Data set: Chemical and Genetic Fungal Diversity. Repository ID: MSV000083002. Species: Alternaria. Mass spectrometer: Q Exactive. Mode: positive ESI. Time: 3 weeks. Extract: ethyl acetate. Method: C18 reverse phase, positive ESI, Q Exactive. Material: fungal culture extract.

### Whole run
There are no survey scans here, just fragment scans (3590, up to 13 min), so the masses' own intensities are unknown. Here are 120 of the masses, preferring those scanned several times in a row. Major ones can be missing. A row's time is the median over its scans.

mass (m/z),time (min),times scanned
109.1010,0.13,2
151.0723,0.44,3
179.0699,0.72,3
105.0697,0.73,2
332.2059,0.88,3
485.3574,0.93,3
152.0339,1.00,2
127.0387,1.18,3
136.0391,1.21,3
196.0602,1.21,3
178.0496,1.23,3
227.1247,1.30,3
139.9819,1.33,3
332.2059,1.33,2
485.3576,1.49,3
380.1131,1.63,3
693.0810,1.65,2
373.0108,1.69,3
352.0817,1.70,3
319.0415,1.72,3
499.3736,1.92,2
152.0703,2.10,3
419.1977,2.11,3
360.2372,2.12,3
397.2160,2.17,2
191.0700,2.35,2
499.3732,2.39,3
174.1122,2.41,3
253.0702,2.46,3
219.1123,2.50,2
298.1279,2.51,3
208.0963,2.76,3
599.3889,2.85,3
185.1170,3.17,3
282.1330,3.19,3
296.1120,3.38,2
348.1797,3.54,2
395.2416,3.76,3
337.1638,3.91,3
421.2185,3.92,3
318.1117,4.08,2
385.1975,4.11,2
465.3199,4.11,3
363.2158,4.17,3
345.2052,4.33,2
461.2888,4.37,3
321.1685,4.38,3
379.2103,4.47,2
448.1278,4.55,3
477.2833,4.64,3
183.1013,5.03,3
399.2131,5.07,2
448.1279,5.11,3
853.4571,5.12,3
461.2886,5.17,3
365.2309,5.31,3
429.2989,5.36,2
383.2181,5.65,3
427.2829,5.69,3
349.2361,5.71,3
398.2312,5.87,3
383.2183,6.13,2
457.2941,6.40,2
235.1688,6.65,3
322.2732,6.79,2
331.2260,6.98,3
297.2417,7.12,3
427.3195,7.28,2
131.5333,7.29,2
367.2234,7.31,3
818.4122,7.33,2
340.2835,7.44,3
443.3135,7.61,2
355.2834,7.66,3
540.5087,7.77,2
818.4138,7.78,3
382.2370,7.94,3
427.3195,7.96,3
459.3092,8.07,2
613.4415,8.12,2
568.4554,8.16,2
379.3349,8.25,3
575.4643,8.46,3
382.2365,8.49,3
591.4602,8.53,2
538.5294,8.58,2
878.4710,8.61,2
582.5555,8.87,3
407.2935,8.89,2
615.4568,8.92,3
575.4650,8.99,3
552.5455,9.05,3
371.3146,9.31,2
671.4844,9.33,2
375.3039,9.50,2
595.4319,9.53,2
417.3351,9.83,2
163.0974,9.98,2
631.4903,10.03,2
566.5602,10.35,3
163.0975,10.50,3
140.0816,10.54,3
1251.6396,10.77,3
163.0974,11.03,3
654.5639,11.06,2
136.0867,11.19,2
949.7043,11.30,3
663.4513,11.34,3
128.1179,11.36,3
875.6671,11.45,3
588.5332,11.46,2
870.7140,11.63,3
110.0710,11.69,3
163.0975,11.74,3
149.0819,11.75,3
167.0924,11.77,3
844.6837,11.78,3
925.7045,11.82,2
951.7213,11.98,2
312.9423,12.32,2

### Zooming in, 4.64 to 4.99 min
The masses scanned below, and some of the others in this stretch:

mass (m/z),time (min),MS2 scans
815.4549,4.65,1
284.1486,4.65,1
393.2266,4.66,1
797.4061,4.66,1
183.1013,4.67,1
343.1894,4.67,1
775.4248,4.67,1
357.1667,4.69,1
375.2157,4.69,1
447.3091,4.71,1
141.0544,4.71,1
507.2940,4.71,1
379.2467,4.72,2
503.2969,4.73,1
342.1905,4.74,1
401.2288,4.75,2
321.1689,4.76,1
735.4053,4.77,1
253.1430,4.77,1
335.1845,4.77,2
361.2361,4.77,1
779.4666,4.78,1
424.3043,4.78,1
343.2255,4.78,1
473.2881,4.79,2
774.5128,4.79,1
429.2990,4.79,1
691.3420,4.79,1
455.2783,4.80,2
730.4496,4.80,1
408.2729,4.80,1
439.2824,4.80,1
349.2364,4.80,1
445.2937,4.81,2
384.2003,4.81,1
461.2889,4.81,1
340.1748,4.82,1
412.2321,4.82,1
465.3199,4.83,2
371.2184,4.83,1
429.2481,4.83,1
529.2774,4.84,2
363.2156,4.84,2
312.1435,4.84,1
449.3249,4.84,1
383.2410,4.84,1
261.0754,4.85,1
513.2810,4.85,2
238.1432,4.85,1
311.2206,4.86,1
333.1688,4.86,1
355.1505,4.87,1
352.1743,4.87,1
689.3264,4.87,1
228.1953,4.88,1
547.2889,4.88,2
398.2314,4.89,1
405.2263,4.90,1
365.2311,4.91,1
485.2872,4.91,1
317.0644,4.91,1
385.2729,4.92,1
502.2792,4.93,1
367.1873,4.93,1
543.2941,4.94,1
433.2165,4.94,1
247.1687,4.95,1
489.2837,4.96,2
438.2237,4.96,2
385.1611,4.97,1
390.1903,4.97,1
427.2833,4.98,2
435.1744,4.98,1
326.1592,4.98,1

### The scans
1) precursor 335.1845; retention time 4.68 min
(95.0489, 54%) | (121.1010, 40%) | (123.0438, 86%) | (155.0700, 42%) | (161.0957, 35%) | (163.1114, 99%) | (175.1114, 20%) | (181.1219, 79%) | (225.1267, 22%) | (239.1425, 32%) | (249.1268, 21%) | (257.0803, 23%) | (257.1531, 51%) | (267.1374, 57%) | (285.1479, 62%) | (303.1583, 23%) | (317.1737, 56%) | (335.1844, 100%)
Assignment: The ion is C19H27O5+. Estimated probability 1.00.
Fragment ions:
335.1844 C19H27O5+ (precursor)
317.1737 C19H25O4+ loss of H2O
303.1583 C18H23O4+ loss of CH4O
285.1479 C18H21O3+
267.1374 C18H19O2+
257.1531 C17H21O2+ loss of C2H6O3
249.1268 C18H17O+
239.1425 C17H19O+
225.1267 C16H17O+
181.1219 C11H17O2+
175.1114 C12H15O+
163.1114 C11H15O+
161.0957 C11H13O+
155.0700 C8H11O3+
123.0438 C7H7O2+
95.0489 C6H7O+

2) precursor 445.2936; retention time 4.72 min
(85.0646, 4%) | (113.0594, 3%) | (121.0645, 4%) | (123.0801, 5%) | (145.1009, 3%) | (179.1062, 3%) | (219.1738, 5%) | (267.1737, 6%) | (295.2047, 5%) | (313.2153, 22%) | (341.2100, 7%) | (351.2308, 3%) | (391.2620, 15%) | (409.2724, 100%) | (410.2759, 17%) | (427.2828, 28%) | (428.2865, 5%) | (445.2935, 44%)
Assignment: The ion is C27H41O5+. Estimated probability 1.00.
Fragment ions:
445.2935 C27H41O5+ (precursor)
427.2828 C27H39O4+ loss of H2O
409.2724 C27H37O3+ loss of 2 H2O
391.2620 C27H35O2+ loss of 3 H2O
341.2100 C22H29O3+
313.2153 C21H29O2+
295.2047 C21H27O+
267.1737 C19H23O+
219.1738 C15H23O+
123.0801 C8H11O+
121.0645 C8H9O+

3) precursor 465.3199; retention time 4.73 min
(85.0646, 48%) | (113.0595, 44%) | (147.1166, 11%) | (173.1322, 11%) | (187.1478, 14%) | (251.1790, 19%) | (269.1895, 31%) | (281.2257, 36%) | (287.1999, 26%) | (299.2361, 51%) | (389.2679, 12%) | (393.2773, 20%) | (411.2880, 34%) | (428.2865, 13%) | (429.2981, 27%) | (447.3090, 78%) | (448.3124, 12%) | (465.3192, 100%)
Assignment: The ion is C27H45O6+. Estimated probability 1.00. Class: Steroids and steroid derivatives.
Fragment ions:
465.3192 C27H45O6+ (precursor)
447.3090 C27H43O5+ loss of H2O
429.2981 C27H41O4+ loss of 2 H2O
411.2880 C27H39O3+ loss of 3 H2O
393.2773 C27H37O2+
389.2679 C24H37O4+ loss of C3H8O2
299.2361 C21H31O+
287.1999 C19H27O2+
251.1790 C19H23+
187.1478 C14H19+
173.1322 C13H17+
147.1166 C11H15+
113.0595 C6H9O2+
85.0646 C5H9O+

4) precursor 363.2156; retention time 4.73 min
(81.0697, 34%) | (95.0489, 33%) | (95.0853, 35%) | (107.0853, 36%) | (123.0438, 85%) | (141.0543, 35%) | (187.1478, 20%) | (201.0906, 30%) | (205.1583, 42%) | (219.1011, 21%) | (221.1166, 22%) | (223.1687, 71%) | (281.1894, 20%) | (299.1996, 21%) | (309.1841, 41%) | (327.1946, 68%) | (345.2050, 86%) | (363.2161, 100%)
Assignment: C21H31O5+; most likely C21H30O5 as [M+H]+. No structure assigned. Estimated probability 0.97. Class: Prenol lipids.
Candidates for C21H30O5 [M+H]+, with the chance of each:
Tricycloalternarene K, CC(CCCC(C)C1=CCC2(C)OC3=C(CC12)C(=O)CCC3O)C(=O)O (8%)
CC(CCCC(C)C1=CCC2(C)OC3=C(CC12)C(=O)C(O)CC3)C(=O)O (4%)
CC(C=O)=CCCC(C)C1=CCC(C)(O)C1CC1=C(O)CCC(O)C1=O (3%)
other (85%)
Fragment ions:
363.2161 C21H31O5+ (precursor)
345.2050 C21H29O4+ loss of H2O
327.1946 C21H27O3+ loss of 2 H2O
309.1841 C21H25O2+ loss of 3 H2O
299.1996 C20H27O2+ loss of CH2O2 + H2O
281.1894 C20H25O+
223.1687 C14H23O2+
221.1166 C13H17O3+
219.1011 C13H15O3+
205.1583 C14H21O+
201.0906 C13H13O2+
187.1478 C14H19+
141.0543 C7H9O3+
123.0438 C7H7O2+
107.0853 C8H11+
95.0853 C7H11+
95.0489 C6H7O+
81.0697 C6H9+

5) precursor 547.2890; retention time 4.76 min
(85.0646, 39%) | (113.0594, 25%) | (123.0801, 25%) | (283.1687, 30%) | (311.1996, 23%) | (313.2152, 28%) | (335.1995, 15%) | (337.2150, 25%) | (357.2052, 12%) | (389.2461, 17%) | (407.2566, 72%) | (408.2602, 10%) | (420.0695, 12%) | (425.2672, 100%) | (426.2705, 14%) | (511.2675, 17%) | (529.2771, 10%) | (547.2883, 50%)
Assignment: Tentative composition C30H43O9+. Estimated probability 0.59.
Fragment ions:
547.2883 C30H43O9+ (precursor)
529.2771 C30H41O8+ loss of H2O
511.2675 C30H39O7+ loss of 2 H2O
425.2672 C27H37O4+
407.2566 C27H35O3+
389.2461 C27H33O2+
357.2052 C22H29O4+
337.2150 C23H29O2+
335.1995 C23H27O2+
313.2152 C21H29O2+
311.1996 C21H27O2+
283.1687 C19H23O2+
123.0801 C8H11O+
113.0594 C6H9O2+
85.0646 C5H9O+

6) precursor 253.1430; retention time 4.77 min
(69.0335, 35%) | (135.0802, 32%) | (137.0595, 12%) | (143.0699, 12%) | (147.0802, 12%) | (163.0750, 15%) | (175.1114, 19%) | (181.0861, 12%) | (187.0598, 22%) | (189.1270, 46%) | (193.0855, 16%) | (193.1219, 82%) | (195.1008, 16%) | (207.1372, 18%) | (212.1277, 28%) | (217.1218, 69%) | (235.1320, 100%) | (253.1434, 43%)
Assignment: C14H21O4+; most likely C14H20O4 as [M+H]+. No structure assigned. Estimated probability 0.92.
Fragment ions:
253.1434 C14H21O4+ (precursor)
235.1320 C14H19O3+ loss of H2O
217.1218 C14H17O2+ loss of 2 H2O
207.1372 C13H19O2+ loss of CH2O2
195.1008 C11H15O3+ loss of C3H6O
193.1219 C12H17O2+ loss of C2H4O2
193.0855 C11H13O3+ loss of C3H8O
189.1270 C13H17O+ loss of CH2O2 + H2O
181.0861 C10H13O3+ loss of C4H8O
175.1114 C12H15O+ loss of C2H6O3
163.0750 C10H11O2+ loss of C4H10O2
147.0802 C10H11O+
143.0699 C7H11O3+
137.0595 C8H9O2+
135.0802 C9H11O+
69.0335 C4H5O+

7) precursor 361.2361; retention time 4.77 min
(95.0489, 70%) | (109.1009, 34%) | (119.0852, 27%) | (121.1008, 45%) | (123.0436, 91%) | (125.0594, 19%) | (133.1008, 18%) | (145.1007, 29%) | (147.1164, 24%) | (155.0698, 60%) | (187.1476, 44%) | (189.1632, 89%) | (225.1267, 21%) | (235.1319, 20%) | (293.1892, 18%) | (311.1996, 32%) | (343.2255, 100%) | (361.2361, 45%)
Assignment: The ion is C22H33O4+. Estimated probability 1.00. Class: Prenol lipids. May be an in-source fragment.
Fragment ions:
361.2361 C22H33O4+ (precursor)
343.2255 C22H31O3+ loss of H2O
311.1996 C21H27O2+
293.1892 C21H25O+
235.1319 C14H19O3+
189.1632 C14H21+
187.1476 C14H19+
155.0698 C8H11O3+
147.1164 C11H15+
145.1007 C11H13+
133.1008 C10H13+
125.0594 C7H9O2+
123.0436 C7H7O2+
119.0852 C9H11+
109.1009 C8H13+
95.0489 C6H7O+

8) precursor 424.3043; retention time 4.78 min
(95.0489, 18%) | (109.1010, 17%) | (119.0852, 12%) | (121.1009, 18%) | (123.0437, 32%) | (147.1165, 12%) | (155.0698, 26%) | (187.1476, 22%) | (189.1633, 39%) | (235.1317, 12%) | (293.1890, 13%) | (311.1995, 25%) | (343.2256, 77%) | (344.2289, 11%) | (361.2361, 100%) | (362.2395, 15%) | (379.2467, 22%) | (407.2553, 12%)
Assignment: C24H42NO5+; most likely C24H38O5 as [M+NH4]+. No structure assigned. Estimated probability 0.98.
Fragment ions:
379.2467 C22H35O5+ loss of C2H7N
361.2361 C22H33O4+
343.2256 C22H31O3+
311.1995 C21H27O2+
293.1890 C21H25O+
235.1317 C14H19O3+
189.1633 C14H21+
187.1476 C14H19+
155.0698 C8H11O3+
147.1165 C11H15+
123.0437 C7H7O2+
119.0852 C9H11+
109.1010 C8H13+
95.0489 C6H7O+

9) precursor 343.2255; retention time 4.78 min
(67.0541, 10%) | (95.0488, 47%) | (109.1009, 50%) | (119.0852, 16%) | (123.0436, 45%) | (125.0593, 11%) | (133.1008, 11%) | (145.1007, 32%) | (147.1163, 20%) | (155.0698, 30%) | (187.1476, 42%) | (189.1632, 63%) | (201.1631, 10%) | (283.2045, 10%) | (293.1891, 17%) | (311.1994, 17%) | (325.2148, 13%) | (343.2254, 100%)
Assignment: The ion is C22H31O3+. May be an in-source fragment. Estimated probability 1.00.
Fragment ions:
343.2254 C22H31O3+ (precursor)
325.2148 C22H29O2+ loss of H2O
311.1994 C21H27O2+ loss of CH4O
293.1891 C21H25O+
283.2045 C20H27O+ loss of C2H4O2
201.1631 C15H21+
189.1632 C14H21+
187.1476 C14H19+
155.0698 C8H11O3+
147.1163 C11H15+
145.1007 C11H13+
133.1008 C10H13+
125.0593 C7H9O2+
123.0436 C7H7O2+
119.0852 C9H11+
109.1009 C8H13+
95.0488 C6H7O+
67.0541 C5H7+

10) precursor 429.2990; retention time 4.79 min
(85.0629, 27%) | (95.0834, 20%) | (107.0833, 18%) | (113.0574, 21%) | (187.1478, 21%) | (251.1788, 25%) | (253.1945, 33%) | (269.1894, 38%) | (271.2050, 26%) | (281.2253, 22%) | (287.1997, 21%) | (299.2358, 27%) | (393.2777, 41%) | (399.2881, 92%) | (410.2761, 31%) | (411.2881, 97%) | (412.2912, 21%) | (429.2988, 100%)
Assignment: The ion is C27H41O4+. Estimated probability 0.99.
Fragment ions:
429.2988 C27H41O4+ (precursor)
411.2881 C27H39O3+ loss of H2O
399.2881 C26H39O3+ loss of CH2O
393.2777 C27H37O2+ loss of 2 H2O
299.2358 C21H31O+
287.1997 C19H27O2+
281.2253 C21H29+
271.2050 C19H27O+
269.1894 C19H25O+
253.1945 C19H25+
251.1788 C19H23+
187.1478 C14H19+

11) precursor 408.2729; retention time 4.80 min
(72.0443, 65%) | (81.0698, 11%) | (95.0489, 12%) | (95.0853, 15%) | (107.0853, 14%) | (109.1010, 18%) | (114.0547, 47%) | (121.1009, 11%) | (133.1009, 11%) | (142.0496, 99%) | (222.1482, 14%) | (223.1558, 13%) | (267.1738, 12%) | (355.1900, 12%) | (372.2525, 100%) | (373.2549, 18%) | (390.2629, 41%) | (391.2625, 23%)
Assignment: The ion is C23H38NO5+. Estimated probability 0.97.
Fragment ions:
390.2629 C23H36NO4+ loss of H2O
372.2525 C23H34NO3+ loss of 2 H2O
223.1558 C13H21NO2+•
222.1482 C13H20NO2+
142.0496 C6H8NO3+
133.1009 C10H13+
114.0547 C5H8NO2+
109.1010 C8H13+
107.0853 C8H11+
95.0853 C7H11+
95.0489 C6H7O+
81.0698 C6H9+
72.0443 C3H6NO+

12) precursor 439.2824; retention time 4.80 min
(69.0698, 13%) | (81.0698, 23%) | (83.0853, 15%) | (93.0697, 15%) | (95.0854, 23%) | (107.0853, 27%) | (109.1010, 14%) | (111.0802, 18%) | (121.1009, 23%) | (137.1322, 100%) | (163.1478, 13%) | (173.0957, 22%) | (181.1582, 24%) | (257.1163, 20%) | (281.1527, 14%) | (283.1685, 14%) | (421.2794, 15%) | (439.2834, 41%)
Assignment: The ion is C28H39O4+. Estimated probability 0.97.
Fragment ions:
439.2834 C28H39O4+ (precursor)
283.1685 C19H23O2+
281.1527 C19H21O2+
257.1163 C16H17O3+
181.1582 C12H21O+
173.0957 C12H13O+
163.1478 C12H19+
137.1322 C10H17+
111.0802 C7H11O+
109.1010 C8H13+
107.0853 C8H11+
95.0854 C7H11+
93.0697 C7H9+
83.0853 C6H11+
81.0698 C6H9+
69.0698 C5H9+

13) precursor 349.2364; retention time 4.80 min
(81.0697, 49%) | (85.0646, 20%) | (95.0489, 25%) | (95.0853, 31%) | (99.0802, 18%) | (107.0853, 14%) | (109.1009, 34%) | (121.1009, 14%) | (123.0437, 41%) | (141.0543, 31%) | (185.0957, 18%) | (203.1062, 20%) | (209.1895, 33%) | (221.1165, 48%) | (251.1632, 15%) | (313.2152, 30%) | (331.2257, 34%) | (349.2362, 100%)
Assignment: The ion is C21H33O4+. Estimated probability 1.00. Class: Prenol lipids.
Fragment ions:
349.2362 C21H33O4+ (precursor)
331.2257 C21H31O3+ loss of H2O
313.2152 C21H29O2+ loss of 2 H2O
251.1632 C15H23O3+ loss of C6H10O
221.1165 C13H17O3+
209.1895 C14H25O+
203.1062 C13H15O2+
185.0957 C13H13O+
141.0543 C7H9O3+
123.0437 C7H7O2+
109.1009 C8H13+
107.0853 C8H11+
99.0802 C6H11O+
95.0853 C7H11+
95.0489 C6H7O+
85.0646 C5H9O+
81.0697 C6H9+

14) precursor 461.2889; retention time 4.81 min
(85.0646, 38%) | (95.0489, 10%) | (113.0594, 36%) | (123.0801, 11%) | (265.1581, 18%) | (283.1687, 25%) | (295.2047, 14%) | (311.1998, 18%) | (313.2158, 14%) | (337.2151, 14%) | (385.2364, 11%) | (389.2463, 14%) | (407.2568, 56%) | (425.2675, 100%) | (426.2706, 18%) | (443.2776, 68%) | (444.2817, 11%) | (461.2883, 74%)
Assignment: The ion is C27H41O6+. Estimated probability 1.00.
Fragment ions:
461.2883 C27H41O6+ (precursor)
443.2776 C27H39O5+ loss of H2O
425.2675 C27H37O4+ loss of 2 H2O
407.2568 C27H35O3+ loss of 3 H2O
389.2463 C27H33O2+
385.2364 C24H33O4+ loss of C3H8O2
313.2158 C21H29O2+
311.1998 C21H27O2+
295.2047 C21H27O+
283.1687 C19H23O2+
123.0801 C8H11O+
113.0594 C6H9O2+
95.0489 C6H7O+
85.0646 C5H9O+

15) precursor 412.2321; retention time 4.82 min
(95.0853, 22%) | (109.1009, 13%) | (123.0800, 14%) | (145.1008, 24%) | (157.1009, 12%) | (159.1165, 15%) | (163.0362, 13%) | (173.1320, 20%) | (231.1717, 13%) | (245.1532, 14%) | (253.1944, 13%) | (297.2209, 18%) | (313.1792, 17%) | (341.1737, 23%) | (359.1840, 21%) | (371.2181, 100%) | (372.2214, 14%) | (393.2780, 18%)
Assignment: C21H34NO7+; most likely C21H30O7 as [M+NH4]+. No structure assigned. Estimated probability 0.78.
Fragment ions:
359.1840 C21H27O5+ loss of 2 H2O + NH3
341.1737 C21H25O4+
313.1792 C20H25O3+
253.1944 C19H25+
245.1532 C16H21O2+
173.1320 C13H17+
159.1165 C12H15+
157.1009 C12H13+
145.1008 C11H13+
123.0800 C8H11O+
109.1009 C8H13+
95.0853 C7H11+

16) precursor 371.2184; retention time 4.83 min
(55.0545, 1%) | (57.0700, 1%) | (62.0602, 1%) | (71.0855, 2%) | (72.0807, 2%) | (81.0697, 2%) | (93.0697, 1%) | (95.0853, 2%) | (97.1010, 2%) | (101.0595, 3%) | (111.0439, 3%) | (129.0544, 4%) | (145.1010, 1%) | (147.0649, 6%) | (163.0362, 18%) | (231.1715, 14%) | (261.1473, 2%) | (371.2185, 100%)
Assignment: C21H32NaO4+; most likely C21H32O4 as [M+Na]+. No structure assigned. Estimated probability 0.92.
Fragment ions:
371.2185 C21H32NaO4+ (precursor)
261.1473 C16H21O3+
231.1715 C14H24NaO+
163.0362 C7H8NaO3+
147.0649 C6H11O4+
145.1010 C11H13+
129.0544 C6H9O3+
111.0439 C6H7O2+
101.0595 C5H9O2+
97.1010 C7H13+
95.0853 C7H11+
93.0697 C7H9+
81.0697 C6H9+
71.0855 C5H11+
57.0700 C4H9+
55.0545 C4H7+

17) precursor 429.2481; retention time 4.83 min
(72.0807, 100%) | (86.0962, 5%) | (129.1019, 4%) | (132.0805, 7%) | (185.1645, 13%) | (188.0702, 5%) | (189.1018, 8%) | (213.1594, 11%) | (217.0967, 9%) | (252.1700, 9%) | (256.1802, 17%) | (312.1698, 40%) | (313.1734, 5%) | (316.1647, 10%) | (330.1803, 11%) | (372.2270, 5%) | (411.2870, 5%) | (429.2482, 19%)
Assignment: C23H33N4O4+; most likely C23H32N4O4 as [M+H]+. No structure assigned. Estimated probability 0.80.
Candidates for C23H32N4O4 [M+H]+, with the chance of each:
CCC1C(=O)NC(CC(C)C)C(=O)N(C)C(=Cc2ccccc2)C(=O)NCC(=O)N1C (in silico) (10%)
other (90%)
Fragment ions:
429.2482 C23H33N4O4+ (precursor)
372.2270 C21H30N3O3+ loss of C2H3NO
330.1803 C18H24N3O3+ loss of C5H9NO
316.1647 C17H22N3O3+
312.1698 C18H22N3O2+
256.1802 C16H22N3+
252.1700 C13H22N3O2+
217.0967 C12H13N2O2+
213.1594 C11H21N2O2+
189.1018 C11H13N2O+
188.0702 C11H10NO2+
185.1645 C10H21N2O+
132.0805 C9H10N+
129.1019 C6H13N2O+
86.0962 C5H12N+
72.0807 C4H10N+

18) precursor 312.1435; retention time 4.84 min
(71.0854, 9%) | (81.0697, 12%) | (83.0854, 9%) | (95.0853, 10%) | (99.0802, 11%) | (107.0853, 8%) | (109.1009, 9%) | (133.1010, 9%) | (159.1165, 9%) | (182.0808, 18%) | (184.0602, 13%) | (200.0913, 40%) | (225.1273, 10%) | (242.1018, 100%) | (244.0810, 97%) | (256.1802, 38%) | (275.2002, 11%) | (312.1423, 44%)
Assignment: Tentative composition C15H22NO6+. Estimated probability 0.88.
Candidates, with the chance of each:
Tutin, C=C(C)C1C2OC(=O)C1C1(O)C3OC3C3(CO3)C1(C)C2O as [M+NH4]+ (7%)
Isodomoic acid G, CC(C=CCC(C)C(=O)O)=C1CNC(C(=O)O)C1CC(=O)O as [M+H]+ (3%)
Domoic acid, CC(=CC=CC(C)C(=O)O)C1CNC(C(=O)O)C1CC(=O)O as [M+H]+ (3%)
other (87%)
Fragment ions:
312.1423 C15H22NO6+ (precursor)
244.0810 C10H14NO6+ loss of C5H8
242.1018 C11H16NO5+ loss of C4H6O
200.0913 C9H14NO4+
184.0602 C8H10NO4+
182.0808 C9H12NO3+
159.1165 C12H15+
133.1010 C10H13+
109.1009 C8H13+
107.0853 C8H11+
99.0802 C6H11O+
95.0853 C7H11+
83.0854 C6H11+
81.0697 C6H9+
71.0854 C5H11+

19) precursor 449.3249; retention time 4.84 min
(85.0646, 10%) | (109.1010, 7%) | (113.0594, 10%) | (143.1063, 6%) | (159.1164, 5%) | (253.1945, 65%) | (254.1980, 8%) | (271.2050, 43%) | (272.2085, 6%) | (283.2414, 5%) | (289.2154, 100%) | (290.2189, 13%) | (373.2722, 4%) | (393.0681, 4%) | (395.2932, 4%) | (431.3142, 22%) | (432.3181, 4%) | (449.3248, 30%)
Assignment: The ion is C27H45O5+. Estimated probability 1.00. Class: Steroids and steroid derivatives.
Fragment ions:
449.3248 C27H45O5+ (precursor)
431.3142 C27H43O4+ loss of H2O
373.2722 C24H37O3+ loss of C3H8O2
289.2154 C19H29O2+
283.2414 C21H31+
271.2050 C19H27O+
159.1164 C12H15+
143.1063 C8H15O2+
113.0594 C6H9O2+
109.1010 C8H13+
85.0646 C5H9O+

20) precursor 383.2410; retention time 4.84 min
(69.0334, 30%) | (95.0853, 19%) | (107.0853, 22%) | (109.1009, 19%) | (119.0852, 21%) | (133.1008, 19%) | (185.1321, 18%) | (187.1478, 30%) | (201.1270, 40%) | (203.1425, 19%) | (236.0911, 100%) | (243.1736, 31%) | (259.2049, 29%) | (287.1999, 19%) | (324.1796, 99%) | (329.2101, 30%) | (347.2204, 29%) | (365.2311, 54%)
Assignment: C21H35O6+; most likely C21H34O6 as [M+H]+. No structure assigned. This scan alone may not settle the call. Estimated probability 0.85.
Fragment ions:
365.2311 C21H33O5+ loss of H2O
347.2204 C21H31O4+ loss of 2 H2O
329.2101 C21H29O3+ loss of 3 H2O
287.1999 C19H27O2+
259.2049 C18H27O+
203.1425 C14H19O+
201.1270 C14H17O+
187.1478 C14H19+
185.1321 C14H17+
133.1008 C10H13+
119.0852 C9H11+
109.1009 C8H13+
107.0853 C8H11+
95.0853 C7H11+
69.0334 C4H5O+

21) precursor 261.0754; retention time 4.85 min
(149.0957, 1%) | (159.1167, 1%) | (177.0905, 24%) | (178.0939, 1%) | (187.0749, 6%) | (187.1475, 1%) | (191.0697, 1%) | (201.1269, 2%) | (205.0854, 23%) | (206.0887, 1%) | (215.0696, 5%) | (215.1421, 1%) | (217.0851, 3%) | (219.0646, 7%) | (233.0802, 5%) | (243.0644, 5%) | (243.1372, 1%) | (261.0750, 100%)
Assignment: C14H13O5+; most likely C14H12O5 as [M+H]+. No structure assigned. Estimated probability 0.71.
Candidates for C14H12O5 [M+H]+, with the chance of each:
COc1cc(O)c2c(=O)oc3c(c2c1)C(=O)CC3C (5%)
1-deoxyrubralactone, COc1cc(O)c2c(=O)oc3c(c2c1)C(C)CC3=O (5%)
6-hydroxy-2,3,8-trimethyl-4-oxochromene-5,7-dicarbaldehyde, Cc1oc2c(C)c(C=O)c(O)c(C=O)c2c(=O)c1C (4%)
other (86%)
Fragment ions:
261.0750 C14H13O5+ (precursor)
243.0644 C14H11O4+ loss of H2O
233.0802 C13H13O4+ loss of CO
219.0646 C12H11O4+ loss of C2H2O
217.0851 C13H13O3+ loss of CO2
215.0696 C13H11O3+ loss of CH2O2
205.0854 C12H13O3+ loss of C2O2
191.0697 C11H11O3+ loss of C3H2O2
187.0749 C12H11O2+ loss of C2H2O3
177.0905 C11H13O2+ loss of C3O3

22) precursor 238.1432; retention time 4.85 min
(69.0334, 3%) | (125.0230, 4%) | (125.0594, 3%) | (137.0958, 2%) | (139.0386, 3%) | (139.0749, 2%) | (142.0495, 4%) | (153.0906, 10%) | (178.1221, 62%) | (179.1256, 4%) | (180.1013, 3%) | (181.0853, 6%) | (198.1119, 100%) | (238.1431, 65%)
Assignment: The ion is C13H20NO3+. Estimated probability 1.00.
Fragment ions:
238.1431 C13H20NO3+ (precursor)
198.1119 C10H16NO3+ loss of C3H4
181.0853 C10H13O3+ loss of C3H7N
178.1221 C11H16NO+ loss of C2H4O2
153.0906 C9H13O2+ loss of C4H7NO
142.0495 C6H8NO3+ loss of C7H12

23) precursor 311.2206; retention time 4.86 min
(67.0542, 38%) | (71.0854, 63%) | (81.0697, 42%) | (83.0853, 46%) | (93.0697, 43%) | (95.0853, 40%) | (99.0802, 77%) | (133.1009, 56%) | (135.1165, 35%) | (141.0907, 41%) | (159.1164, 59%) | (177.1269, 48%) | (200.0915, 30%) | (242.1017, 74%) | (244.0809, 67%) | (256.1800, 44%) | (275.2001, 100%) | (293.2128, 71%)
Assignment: The ion is C18H31O4+. Estimated probability 1.00.
Fragment ions:
275.2001 C18H27O2+ loss of 2 H2O
177.1269 C12H17O+
159.1164 C12H15+
141.0907 C8H13O2+
135.1165 C10H15+
133.1009 C10H13+
99.0802 C6H11O+
95.0853 C7H11+
93.0697 C7H9+
83.0853 C6H11+
81.0697 C6H9+
71.0854 C5H11+
67.0542 C5H7+

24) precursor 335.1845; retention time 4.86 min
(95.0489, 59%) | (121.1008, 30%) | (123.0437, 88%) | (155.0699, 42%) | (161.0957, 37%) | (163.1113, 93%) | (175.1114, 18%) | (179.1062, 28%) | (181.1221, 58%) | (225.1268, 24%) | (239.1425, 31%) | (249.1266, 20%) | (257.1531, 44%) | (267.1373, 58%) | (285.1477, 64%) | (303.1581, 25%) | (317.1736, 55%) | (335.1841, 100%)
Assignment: The ion is C19H27O5+. Estimated probability 1.00.
Fragment ions:
335.1841 C19H27O5+ (precursor)
317.1736 C19H25O4+ loss of H2O
303.1581 C18H23O4+ loss of CH4O
285.1477 C18H21O3+
267.1373 C18H19O2+
257.1531 C17H21O2+ loss of C2H6O3
249.1266 C18H17O+
239.1425 C17H19O+
225.1268 C16H17O+
181.1221 C11H17O2+
179.1062 C11H15O2+
175.1114 C12H15O+
163.1113 C11H15O+
161.0957 C11H13O+
155.0699 C8H11O3+
123.0437 C7H7O2+
95.0489 C6H7O+

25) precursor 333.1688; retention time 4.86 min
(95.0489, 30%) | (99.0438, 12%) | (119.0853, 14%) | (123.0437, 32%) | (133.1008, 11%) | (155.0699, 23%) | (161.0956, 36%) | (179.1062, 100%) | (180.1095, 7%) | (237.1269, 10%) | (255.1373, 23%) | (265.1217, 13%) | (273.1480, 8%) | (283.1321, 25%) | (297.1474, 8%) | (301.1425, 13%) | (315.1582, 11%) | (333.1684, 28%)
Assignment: The ion is C19H25O5+. Estimated probability 0.99.
Fragment ions:
333.1684 C19H25O5+ (precursor)
315.1582 C19H23O4+ loss of H2O
301.1425 C18H21O4+ loss of CH4O
297.1474 C19H21O3+ loss of 2 H2O
283.1321 C18H19O3+
273.1480 C17H21O3+ loss of C2H4O2
265.1217 C18H17O2+
255.1373 C17H19O2+ loss of C2H6O3
237.1269 C17H17O+
179.1062 C11H15O2+
161.0956 C11H13O+
155.0699 C8H11O3+
133.1008 C10H13+
123.0437 C7H7O2+
119.0853 C9H11+
99.0438 C5H7O2+
95.0489 C6H7O+

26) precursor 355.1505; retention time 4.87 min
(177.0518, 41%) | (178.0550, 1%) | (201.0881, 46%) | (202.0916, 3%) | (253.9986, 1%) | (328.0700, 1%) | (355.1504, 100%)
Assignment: C19H24NaO5+; most likely C19H24O5 as [M+Na]+. No structure assigned. Estimated probability 0.90.
Fragment ions:
355.1504 C19H24NaO5+ (precursor)
201.0881 C11H14NaO2+
177.0518 C8H10NaO3+

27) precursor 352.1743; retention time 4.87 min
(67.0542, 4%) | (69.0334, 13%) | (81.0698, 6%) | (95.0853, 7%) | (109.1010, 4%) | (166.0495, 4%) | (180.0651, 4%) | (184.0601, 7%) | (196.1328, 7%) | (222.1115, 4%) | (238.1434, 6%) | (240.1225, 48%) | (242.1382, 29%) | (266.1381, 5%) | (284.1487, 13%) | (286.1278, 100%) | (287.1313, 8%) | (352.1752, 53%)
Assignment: Tentative composition C18H26NO6+. Estimated probability 0.65.
Fragment ions:
352.1752 C18H26NO6+ (precursor)
286.1278 C13H20NO6+ loss of C5H6
284.1487 C14H22NO5+ loss of C4H4O
266.1381 C14H20NO4+ loss of C4H6O2
242.1382 C12H20NO4+
240.1225 C12H18NO4+
238.1434 C13H20NO3+
196.1328 C11H18NO2+
184.0601 C8H10NO4+
180.0651 C9H10NO3+
166.0495 C8H8NO3+
109.1010 C8H13+
95.0853 C7H11+
81.0698 C6H9+
69.0334 C4H5O+
67.0542 C5H7+

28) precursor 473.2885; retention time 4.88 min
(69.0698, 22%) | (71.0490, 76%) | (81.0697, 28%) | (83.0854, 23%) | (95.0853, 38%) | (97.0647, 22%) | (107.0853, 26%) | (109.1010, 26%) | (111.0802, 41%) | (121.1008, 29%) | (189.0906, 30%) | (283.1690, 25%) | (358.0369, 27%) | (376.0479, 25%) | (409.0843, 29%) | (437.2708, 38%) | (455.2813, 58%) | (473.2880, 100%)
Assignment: The ion is C28H41O6+. Estimated probability 0.95.
Fragment ions:
473.2880 C28H41O6+ (precursor)
283.1690 C19H23O2+
189.0906 C12H13O2+
111.0802 C7H11O+
109.1010 C8H13+
107.0853 C8H11+
97.0647 C6H9O+
95.0853 C7H11+
83.0854 C6H11+
81.0697 C6H9+
71.0490 C4H7O+
69.0698 C5H9+

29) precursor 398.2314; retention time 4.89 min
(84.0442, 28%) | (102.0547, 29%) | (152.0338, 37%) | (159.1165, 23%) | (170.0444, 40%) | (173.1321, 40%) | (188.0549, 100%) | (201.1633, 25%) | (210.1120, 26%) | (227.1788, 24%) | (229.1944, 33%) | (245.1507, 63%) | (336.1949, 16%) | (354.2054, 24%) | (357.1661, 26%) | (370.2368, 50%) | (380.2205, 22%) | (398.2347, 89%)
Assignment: Neutral losses: H2O to 380.2205, CO to 370.2368. Small ions: 173.1321 C13H17+, 170.0444 C7H8NO4+, 159.1165 C12H15+, 102.0547 C4H8NO2+, 84.0442 C4H6NO+.

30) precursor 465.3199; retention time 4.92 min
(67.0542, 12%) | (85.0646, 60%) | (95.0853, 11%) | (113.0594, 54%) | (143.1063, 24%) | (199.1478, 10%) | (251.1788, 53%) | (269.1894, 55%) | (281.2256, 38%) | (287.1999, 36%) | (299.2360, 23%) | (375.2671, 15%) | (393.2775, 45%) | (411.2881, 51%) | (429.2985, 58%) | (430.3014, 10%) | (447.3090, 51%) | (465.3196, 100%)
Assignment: The ion is C27H45O6+. Estimated probability 0.99.
Fragment ions:
465.3196 C27H45O6+ (precursor)
447.3090 C27H43O5+ loss of H2O
429.2985 C27H41O4+ loss of 2 H2O
411.2881 C27H39O3+ loss of 3 H2O
393.2775 C27H37O2+
375.2671 C27H35O+
299.2360 C21H31O+
287.1999 C19H27O2+
251.1788 C19H23+
199.1478 C15H19+
143.1063 C8H15O2+
113.0594 C6H9O2+
95.0853 C7H11+
85.0646 C5H9O+
67.0542 C5H7+

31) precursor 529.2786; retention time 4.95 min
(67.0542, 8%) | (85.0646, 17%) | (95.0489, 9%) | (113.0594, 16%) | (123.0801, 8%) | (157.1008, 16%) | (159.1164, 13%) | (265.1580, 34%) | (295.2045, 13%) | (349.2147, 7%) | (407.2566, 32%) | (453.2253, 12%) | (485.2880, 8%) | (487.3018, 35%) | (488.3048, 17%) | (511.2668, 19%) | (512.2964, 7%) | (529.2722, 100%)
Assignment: Neutral losses: CO2 to 485.2880, C6H12O6 to 349.2147. Small ions: 159.1164 C12H15+, 157.1008 C12H13+, 123.0801 C8H11O+, 113.0594 C6H9O2+, 95.0489 C6H7O+, 85.0646 C5H9O+, 67.0542 C5H7+.

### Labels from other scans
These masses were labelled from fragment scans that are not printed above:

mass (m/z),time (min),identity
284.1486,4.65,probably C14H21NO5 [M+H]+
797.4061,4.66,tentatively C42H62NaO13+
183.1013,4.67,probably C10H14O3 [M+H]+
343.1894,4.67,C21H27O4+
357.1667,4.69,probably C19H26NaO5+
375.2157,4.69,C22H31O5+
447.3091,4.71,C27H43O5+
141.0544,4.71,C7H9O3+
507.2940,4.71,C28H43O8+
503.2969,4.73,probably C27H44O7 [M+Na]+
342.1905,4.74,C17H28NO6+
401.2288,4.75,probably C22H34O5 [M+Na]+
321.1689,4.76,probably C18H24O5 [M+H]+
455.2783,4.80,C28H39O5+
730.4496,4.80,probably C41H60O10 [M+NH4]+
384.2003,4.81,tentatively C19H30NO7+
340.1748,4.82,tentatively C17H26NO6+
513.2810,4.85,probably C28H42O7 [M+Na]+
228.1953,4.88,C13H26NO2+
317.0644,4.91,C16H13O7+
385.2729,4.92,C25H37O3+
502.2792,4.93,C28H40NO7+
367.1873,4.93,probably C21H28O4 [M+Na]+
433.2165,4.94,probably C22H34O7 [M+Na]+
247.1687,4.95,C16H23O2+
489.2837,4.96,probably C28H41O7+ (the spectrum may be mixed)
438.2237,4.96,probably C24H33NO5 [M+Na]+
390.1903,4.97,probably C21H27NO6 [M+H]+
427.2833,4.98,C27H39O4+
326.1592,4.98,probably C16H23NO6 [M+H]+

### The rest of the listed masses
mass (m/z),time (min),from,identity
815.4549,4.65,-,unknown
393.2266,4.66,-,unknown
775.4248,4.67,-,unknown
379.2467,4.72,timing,probably [M+H]+ of the molecule that gives 401.2288 (C22H34O5)
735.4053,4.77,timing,probably [M+Na]+ of the molecule that gives 730.4496 (C41H60O10)
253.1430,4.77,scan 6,probably C14H20O4 [M+H]+
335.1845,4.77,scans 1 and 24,C19H27O5+
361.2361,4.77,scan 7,C22H33O4+
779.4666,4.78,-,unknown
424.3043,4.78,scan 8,probably C24H38O5 [M+NH4]+
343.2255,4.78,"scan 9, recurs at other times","C22H31O3+ (perhaps background, or a peak's tail)"
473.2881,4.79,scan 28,C28H41O6+
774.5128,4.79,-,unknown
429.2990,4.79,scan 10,C27H41O4+
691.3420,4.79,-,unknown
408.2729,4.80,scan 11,C23H38NO5+
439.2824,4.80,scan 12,C28H39O4+
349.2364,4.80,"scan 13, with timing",probably [M+H]+ of the molecule that gives 371.2184 (C21H32O4)
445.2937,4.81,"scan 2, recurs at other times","C27H41O5+ (perhaps background, or a peak's tail)"
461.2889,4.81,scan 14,C27H41O6+
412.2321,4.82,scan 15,probably C21H30O7 [M+NH4]+
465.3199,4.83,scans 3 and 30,C27H45O6+
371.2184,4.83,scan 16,probably C21H32O4 [M+Na]+
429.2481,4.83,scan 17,probably C23H32N4O4 [M+H]+
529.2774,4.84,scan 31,unknown
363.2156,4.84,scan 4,probably C21H30O5 [M+H]+
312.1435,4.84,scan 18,tentatively C15H22NO6+
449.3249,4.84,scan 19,C27H45O5+
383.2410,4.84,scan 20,probably C21H34O6 [M+H]+
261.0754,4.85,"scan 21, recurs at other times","probably C14H12O5 [M+H]+ (perhaps background, or a peak's tail)"
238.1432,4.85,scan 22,C13H20NO3+
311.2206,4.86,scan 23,C18H31O4+
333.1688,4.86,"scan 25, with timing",probably [M+H]+ of the molecule that gives 355.1505 (C19H24O5)
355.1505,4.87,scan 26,probably C19H24O5 [M+Na]+
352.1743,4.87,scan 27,tentatively C18H26NO6+
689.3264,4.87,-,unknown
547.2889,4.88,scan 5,tentatively C30H43O9+
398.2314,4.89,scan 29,unknown
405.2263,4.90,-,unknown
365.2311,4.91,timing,probably [M+H-H2O]+ of the molecule that gives 383.2410 (C21H34O6)
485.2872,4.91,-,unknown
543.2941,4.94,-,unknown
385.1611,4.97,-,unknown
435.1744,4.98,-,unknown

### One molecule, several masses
- At 4.75 min, 2 masses probably come from one molecule, C22H34O5: 401.2288 [M+Na]+ and 379.2467 [M+H]+.
- At 4.80 min, 2 masses probably come from one molecule, C41H60O10: 730.4496 [M+NH4]+ and 735.4053 [M+Na]+.
- At 4.83 min, 2 masses probably come from one molecule, C21H32O4: 371.2184 [M+Na]+ and 349.2364 [M+H]+.
- At 4.84 min, 2 masses probably come from one molecule, C21H34O6: 383.2410 [M+H]+ and 365.2311 [M+H-H2O]+.
- At 4.87 min, 2 masses probably come from one molecule, C19H24O5: 355.1505 [M+Na]+ and 333.1688 [M+H]+.